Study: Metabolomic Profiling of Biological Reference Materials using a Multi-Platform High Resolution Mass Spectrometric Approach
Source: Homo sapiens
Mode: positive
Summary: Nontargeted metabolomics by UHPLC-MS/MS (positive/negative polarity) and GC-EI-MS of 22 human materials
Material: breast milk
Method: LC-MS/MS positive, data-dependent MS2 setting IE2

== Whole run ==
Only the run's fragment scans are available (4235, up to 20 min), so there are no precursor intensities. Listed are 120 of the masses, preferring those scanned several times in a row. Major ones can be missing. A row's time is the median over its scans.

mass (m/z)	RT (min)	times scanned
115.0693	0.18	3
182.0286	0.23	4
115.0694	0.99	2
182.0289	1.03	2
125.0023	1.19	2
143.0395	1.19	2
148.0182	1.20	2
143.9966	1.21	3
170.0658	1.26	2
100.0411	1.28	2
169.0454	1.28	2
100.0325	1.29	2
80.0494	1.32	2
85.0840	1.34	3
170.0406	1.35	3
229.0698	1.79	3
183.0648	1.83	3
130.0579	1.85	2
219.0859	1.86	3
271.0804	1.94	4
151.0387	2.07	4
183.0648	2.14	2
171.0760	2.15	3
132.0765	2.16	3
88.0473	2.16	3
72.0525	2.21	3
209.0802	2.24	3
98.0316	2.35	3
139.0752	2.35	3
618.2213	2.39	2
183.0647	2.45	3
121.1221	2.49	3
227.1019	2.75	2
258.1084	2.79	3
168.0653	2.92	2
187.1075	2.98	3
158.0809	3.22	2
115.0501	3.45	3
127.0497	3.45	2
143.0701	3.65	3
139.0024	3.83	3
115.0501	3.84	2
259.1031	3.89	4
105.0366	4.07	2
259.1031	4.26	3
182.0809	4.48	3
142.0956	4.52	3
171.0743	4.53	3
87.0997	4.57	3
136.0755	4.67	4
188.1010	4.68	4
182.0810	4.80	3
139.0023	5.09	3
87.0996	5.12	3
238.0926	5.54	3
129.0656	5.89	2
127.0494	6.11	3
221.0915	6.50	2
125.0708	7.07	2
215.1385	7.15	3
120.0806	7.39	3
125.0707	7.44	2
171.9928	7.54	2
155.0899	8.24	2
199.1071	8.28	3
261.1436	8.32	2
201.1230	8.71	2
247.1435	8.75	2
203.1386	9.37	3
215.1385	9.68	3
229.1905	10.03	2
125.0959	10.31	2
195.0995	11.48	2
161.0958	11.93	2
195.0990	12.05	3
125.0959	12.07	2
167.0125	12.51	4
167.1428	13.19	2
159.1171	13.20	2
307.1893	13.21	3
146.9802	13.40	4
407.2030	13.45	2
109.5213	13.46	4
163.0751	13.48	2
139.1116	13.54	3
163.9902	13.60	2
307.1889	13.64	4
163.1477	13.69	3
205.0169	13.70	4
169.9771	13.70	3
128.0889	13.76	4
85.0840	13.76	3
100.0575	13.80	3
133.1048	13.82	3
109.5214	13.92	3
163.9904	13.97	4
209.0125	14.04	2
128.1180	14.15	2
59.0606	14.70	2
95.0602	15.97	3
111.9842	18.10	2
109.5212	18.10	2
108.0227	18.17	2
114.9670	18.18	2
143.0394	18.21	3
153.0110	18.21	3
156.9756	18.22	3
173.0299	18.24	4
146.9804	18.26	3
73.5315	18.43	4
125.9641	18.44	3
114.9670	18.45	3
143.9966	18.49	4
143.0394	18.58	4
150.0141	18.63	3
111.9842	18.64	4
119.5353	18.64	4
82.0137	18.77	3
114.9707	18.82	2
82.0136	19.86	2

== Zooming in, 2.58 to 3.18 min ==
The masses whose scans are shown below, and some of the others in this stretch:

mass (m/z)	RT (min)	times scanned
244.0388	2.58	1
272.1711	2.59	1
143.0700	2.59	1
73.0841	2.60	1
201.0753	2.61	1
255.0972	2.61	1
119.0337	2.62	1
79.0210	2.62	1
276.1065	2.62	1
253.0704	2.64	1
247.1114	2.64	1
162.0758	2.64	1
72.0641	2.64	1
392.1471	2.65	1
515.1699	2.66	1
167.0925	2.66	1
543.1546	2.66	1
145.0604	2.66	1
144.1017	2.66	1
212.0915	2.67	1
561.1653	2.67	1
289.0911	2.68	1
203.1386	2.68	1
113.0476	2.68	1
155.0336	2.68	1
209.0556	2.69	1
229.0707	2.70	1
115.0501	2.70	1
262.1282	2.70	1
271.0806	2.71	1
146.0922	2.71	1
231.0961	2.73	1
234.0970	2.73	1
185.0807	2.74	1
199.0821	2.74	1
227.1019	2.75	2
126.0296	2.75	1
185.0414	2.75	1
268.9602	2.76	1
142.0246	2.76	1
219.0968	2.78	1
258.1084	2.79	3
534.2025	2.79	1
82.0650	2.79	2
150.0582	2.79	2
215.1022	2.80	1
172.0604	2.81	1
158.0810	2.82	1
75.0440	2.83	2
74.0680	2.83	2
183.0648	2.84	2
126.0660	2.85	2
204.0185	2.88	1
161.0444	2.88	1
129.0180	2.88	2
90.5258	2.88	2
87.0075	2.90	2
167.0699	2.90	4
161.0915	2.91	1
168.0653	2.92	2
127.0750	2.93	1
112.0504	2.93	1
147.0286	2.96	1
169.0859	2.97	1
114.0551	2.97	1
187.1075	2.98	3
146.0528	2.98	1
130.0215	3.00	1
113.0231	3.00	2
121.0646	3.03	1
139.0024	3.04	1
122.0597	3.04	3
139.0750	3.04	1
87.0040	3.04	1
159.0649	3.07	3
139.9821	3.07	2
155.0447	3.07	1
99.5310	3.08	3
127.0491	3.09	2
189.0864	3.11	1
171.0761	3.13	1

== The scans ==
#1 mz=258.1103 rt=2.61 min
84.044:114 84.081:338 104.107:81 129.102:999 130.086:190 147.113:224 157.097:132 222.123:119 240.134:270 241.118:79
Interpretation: The ion is C8H21NO6P+.

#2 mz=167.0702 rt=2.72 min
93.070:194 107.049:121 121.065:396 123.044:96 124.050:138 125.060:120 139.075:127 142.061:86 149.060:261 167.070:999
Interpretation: The ion is C9H11O3+. Confidence 1.00.
Peaks: 93.070 C7H9+ loss of C2H2O3 | 107.049 C7H7O+ loss of C2H4O2 | 121.065 C8H9O+ loss of CH2O2 | 123.044 C7H7O2+ loss of C2H4O | 125.060 C7H9O2+ loss of C2H2O | 139.075 C8H11O2+ loss of CO | 149.060 C9H9O2+ loss of H2O | 167.070 precursor

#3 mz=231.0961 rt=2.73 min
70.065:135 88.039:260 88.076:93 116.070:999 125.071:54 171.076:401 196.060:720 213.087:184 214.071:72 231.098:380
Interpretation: Tentatively Aspartyl-proline, NC(CC(=O)O)C(=O)N1CCCC1C(=O)O or a related isomer (C9H14N2O5, [M+H]+). Confidence 0.53. Class: Carboxylic acids and derivatives.
Peaks: 70.065 C4H8N+ | 88.039 C3H6NO2+ | 88.076 C4H10NO+ | 116.070 C5H10NO2+ | 125.071 C6H9N2O+ | 171.076 C7H11N2O3+ loss of C2H4O2 | 196.060 C9H10NO4+ loss of H2O + NH3 | 213.087 C9H13N2O4+ loss of H2O | 214.071 C9H12NO5+ loss of NH3 | 231.098 precursor

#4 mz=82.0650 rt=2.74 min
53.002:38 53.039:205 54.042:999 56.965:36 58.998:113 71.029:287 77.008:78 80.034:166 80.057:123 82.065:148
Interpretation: Ion formula probably C5H8N+.

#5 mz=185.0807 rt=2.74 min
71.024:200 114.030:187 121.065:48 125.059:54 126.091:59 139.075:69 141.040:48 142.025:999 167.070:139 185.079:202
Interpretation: Ion C9H13O4+, likely [M+H]+ of C9H12O4; structure open.

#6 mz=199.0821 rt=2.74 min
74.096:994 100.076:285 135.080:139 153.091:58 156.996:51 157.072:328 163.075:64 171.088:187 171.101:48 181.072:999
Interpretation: Ion C7H11N4O3+, likely [M+H]+ of C7H10N4O3; structure open. Confidence 0.96.
Peaks: 100.076 C5H10NO+ loss of C2HN3O2 | 157.072 C5H9N4O2+ loss of C2H2O | 171.088 C6H11N4O2+ loss of CO | 181.072 C7H9N4O2+ loss of H2O
Ranked candidates for C7H10N4O3 [M+H]+: 5-Acetylamino-6-amino-3-methyluracil, CC(=O)Nc1c(N)[nH]c(=O)n(C)c1=O (0.39) | 6-Amino-5-formamido-1,3-dimethyluracil, Cn1c(N)c(NC=O)c(=O)n(C)c1=O (0.15) | none of these (0.46)

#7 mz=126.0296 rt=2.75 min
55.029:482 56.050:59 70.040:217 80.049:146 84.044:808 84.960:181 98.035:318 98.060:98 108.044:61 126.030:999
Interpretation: The ion is C4H4N3O2+. This scan alone may not settle the call.

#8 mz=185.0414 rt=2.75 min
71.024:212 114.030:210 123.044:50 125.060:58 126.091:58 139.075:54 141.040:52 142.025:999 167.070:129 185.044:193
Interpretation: Ion formula probably C6H10NaO5+. This scan alone may not settle the call.

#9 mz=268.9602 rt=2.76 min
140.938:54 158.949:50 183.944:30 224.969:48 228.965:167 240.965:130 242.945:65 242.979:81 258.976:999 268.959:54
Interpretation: Likely inorganic or metal-containing ion. Confidence 0.80.

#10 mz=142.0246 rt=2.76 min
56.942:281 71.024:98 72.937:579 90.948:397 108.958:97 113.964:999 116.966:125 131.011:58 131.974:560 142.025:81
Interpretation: Likely inorganic or metal-containing ion. Confidence 0.80.

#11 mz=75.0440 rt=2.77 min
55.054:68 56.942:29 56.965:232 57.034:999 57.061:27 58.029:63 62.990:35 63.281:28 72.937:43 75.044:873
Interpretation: Ion C3H7O2+, likely [M+H]+ of C3H6O2; structure open. Confidence 0.99.
Peaks: 57.034 C3H5O+ loss of H2O | 75.044 precursor

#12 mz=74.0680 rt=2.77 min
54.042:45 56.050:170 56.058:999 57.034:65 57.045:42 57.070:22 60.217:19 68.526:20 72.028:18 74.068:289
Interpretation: The ion is C4H9O+. The selected precursor is its M+1 isotope peak.

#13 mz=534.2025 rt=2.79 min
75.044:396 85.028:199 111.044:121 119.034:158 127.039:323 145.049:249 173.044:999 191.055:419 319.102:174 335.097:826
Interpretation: Ion C19H36NO16+, likely [M+NH4]+ of C19H32O16; structure open. Confidence 0.76. Class: Organooxygen compounds.
Peaks: 75.044 C3H7O2+ | 85.028 C4H5O2+ | 111.044 C6H7O2+ | 119.034 C4H7O4+ | 127.039 C6H7O3+ | 145.049 C6H9O4+ | 173.044 C7H9O5+ | 191.055 C7H11O6+
Ranked candidates for C19H32O16 [M+NH4]+: COC(=O)C1OC(OC2C(C)OC(O)C(O)C2OC2OC(CO)C(O)C(O)C2O)C(O)C(O)C1O (0.14) | COC(=O)C1OC(O)C(O)C(O)C1OC1OC(CO)C(OC2OC(C)C(O)C(O)C2O)C(O)C1O (0.08) | COC(=O)C1OC(O)C(OC2OC(CO)C(O)C(O)C2OC2OC(C)C(O)C(O)C2O)C(O)C1O (in silico) (0.03) | none of these (0.75)

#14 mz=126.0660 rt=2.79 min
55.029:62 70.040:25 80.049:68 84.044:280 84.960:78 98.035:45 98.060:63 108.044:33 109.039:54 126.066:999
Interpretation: The ion is C5H8N3O+. Confidence 1.00. Class: Diazines.
Peaks: 55.029 C2H3N2+ loss of C3H5NO | 84.044 C4H6NO+ loss of CH2N2 | 98.035 C3H4N3O+ loss of C2H4 | 109.039 C5H5N2O+ loss of NH3 | 126.066 precursor

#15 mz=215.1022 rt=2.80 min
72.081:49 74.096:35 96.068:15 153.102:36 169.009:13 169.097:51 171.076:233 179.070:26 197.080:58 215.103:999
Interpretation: Ion C9H15N2O4+, likely [M+H]+ of C9H14N2O4; structure open. Confidence 0.80.
Peaks: 72.081 C4H10N+ | 74.096 C4H12N+ | 153.102 C8H13N2O+ loss of CH2O3 | 169.097 C8H13N2O2+ loss of CH2O2 | 171.076 C7H11N2O3+ loss of C2H4O | 215.103 precursor
Ranked candidates for C9H14N2O4 [M+H]+: CC(O)C(O)(Cc1cncn1C)C(=O)O (in silico) (0.12) | none of these (0.88)

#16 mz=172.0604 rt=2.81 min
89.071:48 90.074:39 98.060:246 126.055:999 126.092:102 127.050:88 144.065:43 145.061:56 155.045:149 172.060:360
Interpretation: The ion is C7H10NO4+. Confidence 1.00.
Peaks: 98.060 C5H8NO+ loss of C2H2O3 | 126.055 C6H8NO2+ loss of CH2O2 | 144.065 C6H10NO3+ loss of CO | 172.060 precursor

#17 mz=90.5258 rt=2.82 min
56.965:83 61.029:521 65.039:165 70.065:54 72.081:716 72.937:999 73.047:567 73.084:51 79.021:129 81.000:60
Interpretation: Unknown.

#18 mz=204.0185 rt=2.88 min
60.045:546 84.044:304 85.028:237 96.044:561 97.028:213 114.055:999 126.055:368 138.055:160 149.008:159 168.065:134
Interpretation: Fragments with one fitting formula: 126.055 C6H8NO2+, 97.028 C5H5O2+, 96.044 C5H6NO+, 85.028 C4H5O2+, 84.044 C4H6NO+, 60.045 C2H6NO+.

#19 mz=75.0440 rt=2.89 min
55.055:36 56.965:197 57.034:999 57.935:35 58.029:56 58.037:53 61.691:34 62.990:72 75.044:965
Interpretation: Ion C3H7O2+, likely [M+H]+ of C3H6O2; structure open. Confidence 0.98.
Peaks: 57.034 C3H5O+ loss of H2O | 75.044 precursor
Ranked candidates: propionate, CCC(=O)O as [M+H]+ (0.15) | Reuterin, O=CCCO as [M+H]+ (0.13) | Hydroxyacetone, CC(=O)CO as [M+H]+ (0.11) | Glycerol, OCC(O)CO as [M+H-H2O]+ (0.05) | none of these (0.56)

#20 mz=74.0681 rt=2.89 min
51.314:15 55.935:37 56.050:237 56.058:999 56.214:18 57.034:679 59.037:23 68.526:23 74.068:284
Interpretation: The ion is C4H9O+. The selected precursor is its M+1 isotope peak.

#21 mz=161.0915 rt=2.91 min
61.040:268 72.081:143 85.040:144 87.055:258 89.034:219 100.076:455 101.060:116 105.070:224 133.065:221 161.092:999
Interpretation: Ion C6H13N2O3+, likely [M+H]+ of C6H12N2O3; structure open. Confidence 0.86.
Peaks: 72.081 C4H10N+ loss of C2H3NO3 | 85.040 C3H5N2O+ loss of C3H8O2 | 87.055 C3H7N2O+ loss of C3H6O2 | 89.034 C2H5N2O2+ loss of C4H8O | 100.076 C5H10NO+ loss of CH3NO2 | 101.060 C5H9O2+ loss of CH4N2O | 161.092 precursor

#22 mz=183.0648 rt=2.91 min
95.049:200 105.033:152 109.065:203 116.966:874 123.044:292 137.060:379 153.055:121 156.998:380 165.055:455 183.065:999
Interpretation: Ion C9H11O4+, likely [M+H]+ of C9H10O4; structure open. Confidence 0.82.
Peaks: 95.049 C6H7O+ loss of C3H4O3 | 105.033 C7H5O+ loss of C2H6O3 | 109.065 C7H9O+ loss of C2H2O3 | 123.044 C7H7O2+ loss of C2H4O2 | 137.060 C8H9O2+ loss of CH2O2 | 153.055 C8H9O3+ loss of CH2O | 165.055 C9H9O3+ loss of H2O | 183.065 precursor
Ranked candidates for C9H10O4 [M+H]+: 8-hydroxy-2,10-dioxatricyclo[5.3.1.04,11]undec-4-en-6-one, O=C1C=C2COC3OCC(O)C1C23 (0.14) | 4-hydroxy-6-methoxy-5,6-dihydro-4H-1-benzofuran-2-one, COC1C=C2OC(=O)C=C2C(O)C1 (0.06) | none of these (0.80)

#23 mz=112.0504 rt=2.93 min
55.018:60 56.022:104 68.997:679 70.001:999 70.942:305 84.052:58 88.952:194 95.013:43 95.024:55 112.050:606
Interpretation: Ion formula probably C4H6N3O+. Much of the strong signal is not assigned to this ion.

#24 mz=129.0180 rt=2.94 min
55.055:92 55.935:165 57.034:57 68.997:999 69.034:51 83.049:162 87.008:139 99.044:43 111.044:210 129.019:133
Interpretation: Ion formula probably C5H5O4+. This scan alone may not settle the call. Confidence 0.77.
Peaks: 57.034 C3H5O+ loss of C2O3 | 68.997 C3HO2+ loss of C2H4O2 | 87.008 C3H3O3+ loss of C2H2O | 129.019 precursor

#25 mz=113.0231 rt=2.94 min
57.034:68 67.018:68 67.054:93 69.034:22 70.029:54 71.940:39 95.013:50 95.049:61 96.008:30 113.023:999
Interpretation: Ion C5H5O3+, likely [M+H]+ of C5H4O3; structure open.

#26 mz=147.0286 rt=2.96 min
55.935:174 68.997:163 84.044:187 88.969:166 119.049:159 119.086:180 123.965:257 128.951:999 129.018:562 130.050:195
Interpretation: Ion C5H7O5+, likely [M+H]+ of C5H6O5; structure open.

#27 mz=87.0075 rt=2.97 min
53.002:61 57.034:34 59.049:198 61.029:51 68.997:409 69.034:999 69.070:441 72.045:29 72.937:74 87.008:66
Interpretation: The ion is C3H3O3+. May be an in-source fragment.

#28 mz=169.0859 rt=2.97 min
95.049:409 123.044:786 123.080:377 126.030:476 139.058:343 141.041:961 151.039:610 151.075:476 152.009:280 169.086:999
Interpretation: The ion is C9H13O3+. This ion alone may not settle the call. Confidence 0.95.
Peaks: 95.049 C6H7O+ loss of C3H6O2 | 123.044 C7H7O2+ loss of C2H6O | 123.080 C8H11O+ loss of CH2O2 | 151.075 C9H11O2+ loss of H2O | 169.086 precursor

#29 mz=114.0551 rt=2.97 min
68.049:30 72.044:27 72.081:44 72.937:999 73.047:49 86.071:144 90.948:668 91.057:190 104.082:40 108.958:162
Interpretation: The ion is C5H8NO2+. This scan alone may not settle the call. Much of the strong signal is not assigned to this ion.

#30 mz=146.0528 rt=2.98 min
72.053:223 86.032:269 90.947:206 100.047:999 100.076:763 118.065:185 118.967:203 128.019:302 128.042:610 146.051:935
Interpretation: Ion formula probably C6H9O4+. The selected precursor is its M+1 isotope peak.

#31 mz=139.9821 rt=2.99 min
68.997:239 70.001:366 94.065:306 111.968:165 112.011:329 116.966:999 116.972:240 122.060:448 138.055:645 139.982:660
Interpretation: Likely inorganic or metal-containing ion. This scan alone may not settle the call. Confidence 0.78.

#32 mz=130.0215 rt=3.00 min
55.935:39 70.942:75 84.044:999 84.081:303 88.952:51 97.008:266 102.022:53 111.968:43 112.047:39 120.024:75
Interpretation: Fragments with one fitting formula: 84.044 C4H6NO+.

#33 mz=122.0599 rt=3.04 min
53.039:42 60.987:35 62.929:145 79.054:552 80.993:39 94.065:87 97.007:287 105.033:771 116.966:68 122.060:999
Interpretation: Tentatively Benzamide, NC(=O)c1ccccc1 or a related isomer (C7H7NO, [M+H]+). Confidence 0.65. Class: Benzene and substituted derivatives.
Peaks: 53.039 C4H5+ loss of C3H3NO | 79.054 C6H7+ loss of HNCO | 94.065 C6H8N+ loss of CO | 105.033 C7H5O+ loss of NH3 | 122.060 precursor
Ranked candidates for C7H7NO [M+H]+: Benzamide, NC(=O)c1ccccc1 (0.34) | 4-azatricyclo[3.3.0.02,8]oct-6-en-3-one, O=C1NC2C=CC3C1C23 (0.17) | 2-azabicyclo[2.2.2]octa-5,7-dien-3-one, O=C1NC2C=CC1C=C2 (0.07) | 5-isocyanatocyclohexa-1,3-diene, O=C=NC1C=CC=CC1 (0.03) | none of these (0.39)

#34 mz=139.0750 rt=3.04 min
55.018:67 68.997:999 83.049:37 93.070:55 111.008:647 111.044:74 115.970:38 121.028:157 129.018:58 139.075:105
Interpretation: The ion is C8H11O2+. Confidence 1.00.
Peaks: 55.018 C3H3O+ loss of C5H8O | 68.997 C3HO2+ loss of C5H10 | 93.070 C7H9+ loss of CH2O2 | 111.044 C6H7O2+ loss of C2H4 | 139.075 precursor

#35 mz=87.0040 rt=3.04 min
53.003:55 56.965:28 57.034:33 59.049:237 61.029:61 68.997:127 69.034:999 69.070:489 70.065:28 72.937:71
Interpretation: Unassigned.

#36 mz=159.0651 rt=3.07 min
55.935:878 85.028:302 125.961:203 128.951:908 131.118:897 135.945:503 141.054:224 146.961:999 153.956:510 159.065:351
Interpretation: Ion formula probably C7H11O4+. Much of the strong signal is not assigned to this ion.

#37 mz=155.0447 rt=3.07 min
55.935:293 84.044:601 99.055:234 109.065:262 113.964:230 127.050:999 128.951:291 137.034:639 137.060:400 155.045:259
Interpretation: The ion is C6H7N2O3+.

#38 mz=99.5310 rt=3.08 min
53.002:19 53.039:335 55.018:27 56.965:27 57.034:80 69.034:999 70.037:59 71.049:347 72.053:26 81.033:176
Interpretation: No confident match or formula.

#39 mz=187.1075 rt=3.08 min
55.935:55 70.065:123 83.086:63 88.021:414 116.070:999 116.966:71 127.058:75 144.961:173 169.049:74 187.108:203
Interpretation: Ion C8H15N2O3+, likely [M+H]+ of C8H14N2O3; structure open. Confidence 0.92.
Peaks: 70.065 C4H8N+ | 83.086 C6H11+ | 116.070 C5H10NO2+ loss of C3H5NO | 187.108 precursor
Ranked candidates for C8H14N2O3 [M+H]+: Alanyl-proline, CC(N)C(=O)N1CCCC1C(=O)O (0.44) | 1-[2-(methylamino)acetyl]pyrrolidine-2-carboxylic acid, CNCC(=O)N1CCCC1C(=O)O (0.09) | none of these (0.47)

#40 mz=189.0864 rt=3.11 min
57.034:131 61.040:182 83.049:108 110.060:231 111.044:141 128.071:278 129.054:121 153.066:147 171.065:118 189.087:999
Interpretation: The ion is C7H13N2O4+. Confidence 0.99.
Peaks: 57.034 C3H5O+ | 83.049 C5H7O+ | 110.060 C6H8NO+ loss of CH5NO3 | 111.044 C6H7O2+ loss of CH6N2O2 | 128.071 C6H10NO2+ loss of CH3NO2 | 129.054 C6H9O3+ loss of CH4N2O | 153.066 C7H9N2O2+ loss of 2 H2O | 189.087 precursor

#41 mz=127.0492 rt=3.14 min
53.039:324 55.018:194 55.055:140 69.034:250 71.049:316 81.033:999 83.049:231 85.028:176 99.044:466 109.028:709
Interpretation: Fragments with one fitting formula: 99.044 C5H7O2+, 85.028 C4H5O2+, 83.049 C5H7O+, 81.033 C5H5O+, 71.049 C4H7O+, 69.034 C4H5O+, 55.055 C4H7+, 55.018 C3H3O+, 53.039 C4H5+.

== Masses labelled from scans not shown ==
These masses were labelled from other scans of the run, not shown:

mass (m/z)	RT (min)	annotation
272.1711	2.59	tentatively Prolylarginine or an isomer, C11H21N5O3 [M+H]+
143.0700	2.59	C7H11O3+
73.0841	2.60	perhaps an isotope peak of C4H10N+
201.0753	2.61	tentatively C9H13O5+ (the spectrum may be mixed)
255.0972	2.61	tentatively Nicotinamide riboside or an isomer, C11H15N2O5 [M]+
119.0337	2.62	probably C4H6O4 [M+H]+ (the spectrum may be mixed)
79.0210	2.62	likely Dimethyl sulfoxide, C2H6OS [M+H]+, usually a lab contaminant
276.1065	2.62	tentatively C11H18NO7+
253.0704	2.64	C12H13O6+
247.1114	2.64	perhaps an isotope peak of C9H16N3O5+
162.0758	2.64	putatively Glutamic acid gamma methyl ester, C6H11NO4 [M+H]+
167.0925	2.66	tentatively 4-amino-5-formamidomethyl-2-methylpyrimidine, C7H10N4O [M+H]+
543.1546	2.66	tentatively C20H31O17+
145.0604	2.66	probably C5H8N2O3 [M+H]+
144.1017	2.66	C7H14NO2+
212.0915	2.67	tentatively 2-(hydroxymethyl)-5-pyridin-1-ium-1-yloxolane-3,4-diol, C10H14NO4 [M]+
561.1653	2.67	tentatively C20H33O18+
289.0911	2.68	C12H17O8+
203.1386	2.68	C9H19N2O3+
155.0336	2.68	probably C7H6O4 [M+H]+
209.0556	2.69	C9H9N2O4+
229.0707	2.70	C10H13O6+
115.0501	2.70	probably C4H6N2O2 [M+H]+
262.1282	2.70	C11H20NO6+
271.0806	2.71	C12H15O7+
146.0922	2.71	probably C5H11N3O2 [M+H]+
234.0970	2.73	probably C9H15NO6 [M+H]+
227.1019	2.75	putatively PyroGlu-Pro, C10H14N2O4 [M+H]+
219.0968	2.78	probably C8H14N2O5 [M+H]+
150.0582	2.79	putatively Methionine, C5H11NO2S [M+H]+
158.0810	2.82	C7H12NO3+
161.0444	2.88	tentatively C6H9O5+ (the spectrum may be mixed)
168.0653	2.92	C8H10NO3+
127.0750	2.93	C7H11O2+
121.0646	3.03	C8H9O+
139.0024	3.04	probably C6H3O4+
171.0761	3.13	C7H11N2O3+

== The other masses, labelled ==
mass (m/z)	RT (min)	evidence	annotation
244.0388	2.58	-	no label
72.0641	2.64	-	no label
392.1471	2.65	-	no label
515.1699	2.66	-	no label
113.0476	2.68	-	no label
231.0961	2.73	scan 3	tentatively Aspartyl-proline or an isomer, C9H14N2O5 [M+H]+
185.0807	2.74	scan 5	probably C9H12O4 [M+H]+
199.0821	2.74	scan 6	probably C7H10N4O3 [M+H]+
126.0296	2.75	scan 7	probably C4H4N3O2+
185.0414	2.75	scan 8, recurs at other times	tentatively C6H10NaO5+ (perhaps background, or a peak's tail)
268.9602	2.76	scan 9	probably an inorganic or metal-containing ion
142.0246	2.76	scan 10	probably an inorganic or metal-containing ion
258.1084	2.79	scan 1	probably C8H21NO6P+
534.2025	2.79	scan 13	probably C19H32O16 [M+NH4]+
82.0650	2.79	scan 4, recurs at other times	tentatively C5H8N+ (perhaps background, or a peak's tail)
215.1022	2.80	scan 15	probably C9H14N2O4 [M+H]+
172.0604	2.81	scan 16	C7H10NO4+
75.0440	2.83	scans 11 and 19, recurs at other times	probably C3H6O2 [M+H]+ (perhaps background, or a peak's tail)
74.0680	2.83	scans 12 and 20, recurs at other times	perhaps an isotope peak of C4H9O+ (perhaps background, or a peak's tail)
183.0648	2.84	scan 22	probably C9H10O4 [M+H]+
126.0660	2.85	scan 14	C5H8N3O+
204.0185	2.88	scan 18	no label
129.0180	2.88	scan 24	tentatively C5H5O4+
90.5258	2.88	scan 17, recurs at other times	no label (perhaps background, or a peak's tail)
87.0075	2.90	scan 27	probably C3H3O3+
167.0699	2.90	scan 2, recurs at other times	C9H11O3+ (perhaps background, or a peak's tail)
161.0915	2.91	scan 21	probably C6H12N2O3 [M+H]+
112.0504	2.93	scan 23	tentatively C4H6N3O+ (the spectrum may be mixed)
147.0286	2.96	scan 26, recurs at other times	probably C5H6O5 [M+H]+ (perhaps background, or a peak's tail)
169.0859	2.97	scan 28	probably C9H13O3+
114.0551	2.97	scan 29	probably C5H8NO2+ (the spectrum may be mixed)
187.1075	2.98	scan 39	probably C8H14N2O3 [M+H]+
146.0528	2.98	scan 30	perhaps an isotope peak of C6H9O4+
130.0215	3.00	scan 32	no label
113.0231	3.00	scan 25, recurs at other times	probably C5H4O3 [M+H]+ (perhaps background, or a peak's tail)
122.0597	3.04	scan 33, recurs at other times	tentatively Benzamide or an isomer, C7H7NO [M+H]+ (perhaps background, or a peak's tail)
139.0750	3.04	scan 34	C8H11O2+
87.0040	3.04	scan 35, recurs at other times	no label (perhaps background, or a peak's tail)
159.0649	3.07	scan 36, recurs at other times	tentatively C7H11O4+ (the spectrum may be mixed) (perhaps background, or a peak's tail)
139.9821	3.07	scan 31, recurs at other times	probably an inorganic or metal-containing ion (perhaps background, or a peak's tail)
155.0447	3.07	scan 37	probably C6H7N2O3+
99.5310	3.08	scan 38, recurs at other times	no label (perhaps background, or a peak's tail)
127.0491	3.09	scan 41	no label
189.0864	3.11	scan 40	C7H13N2O4+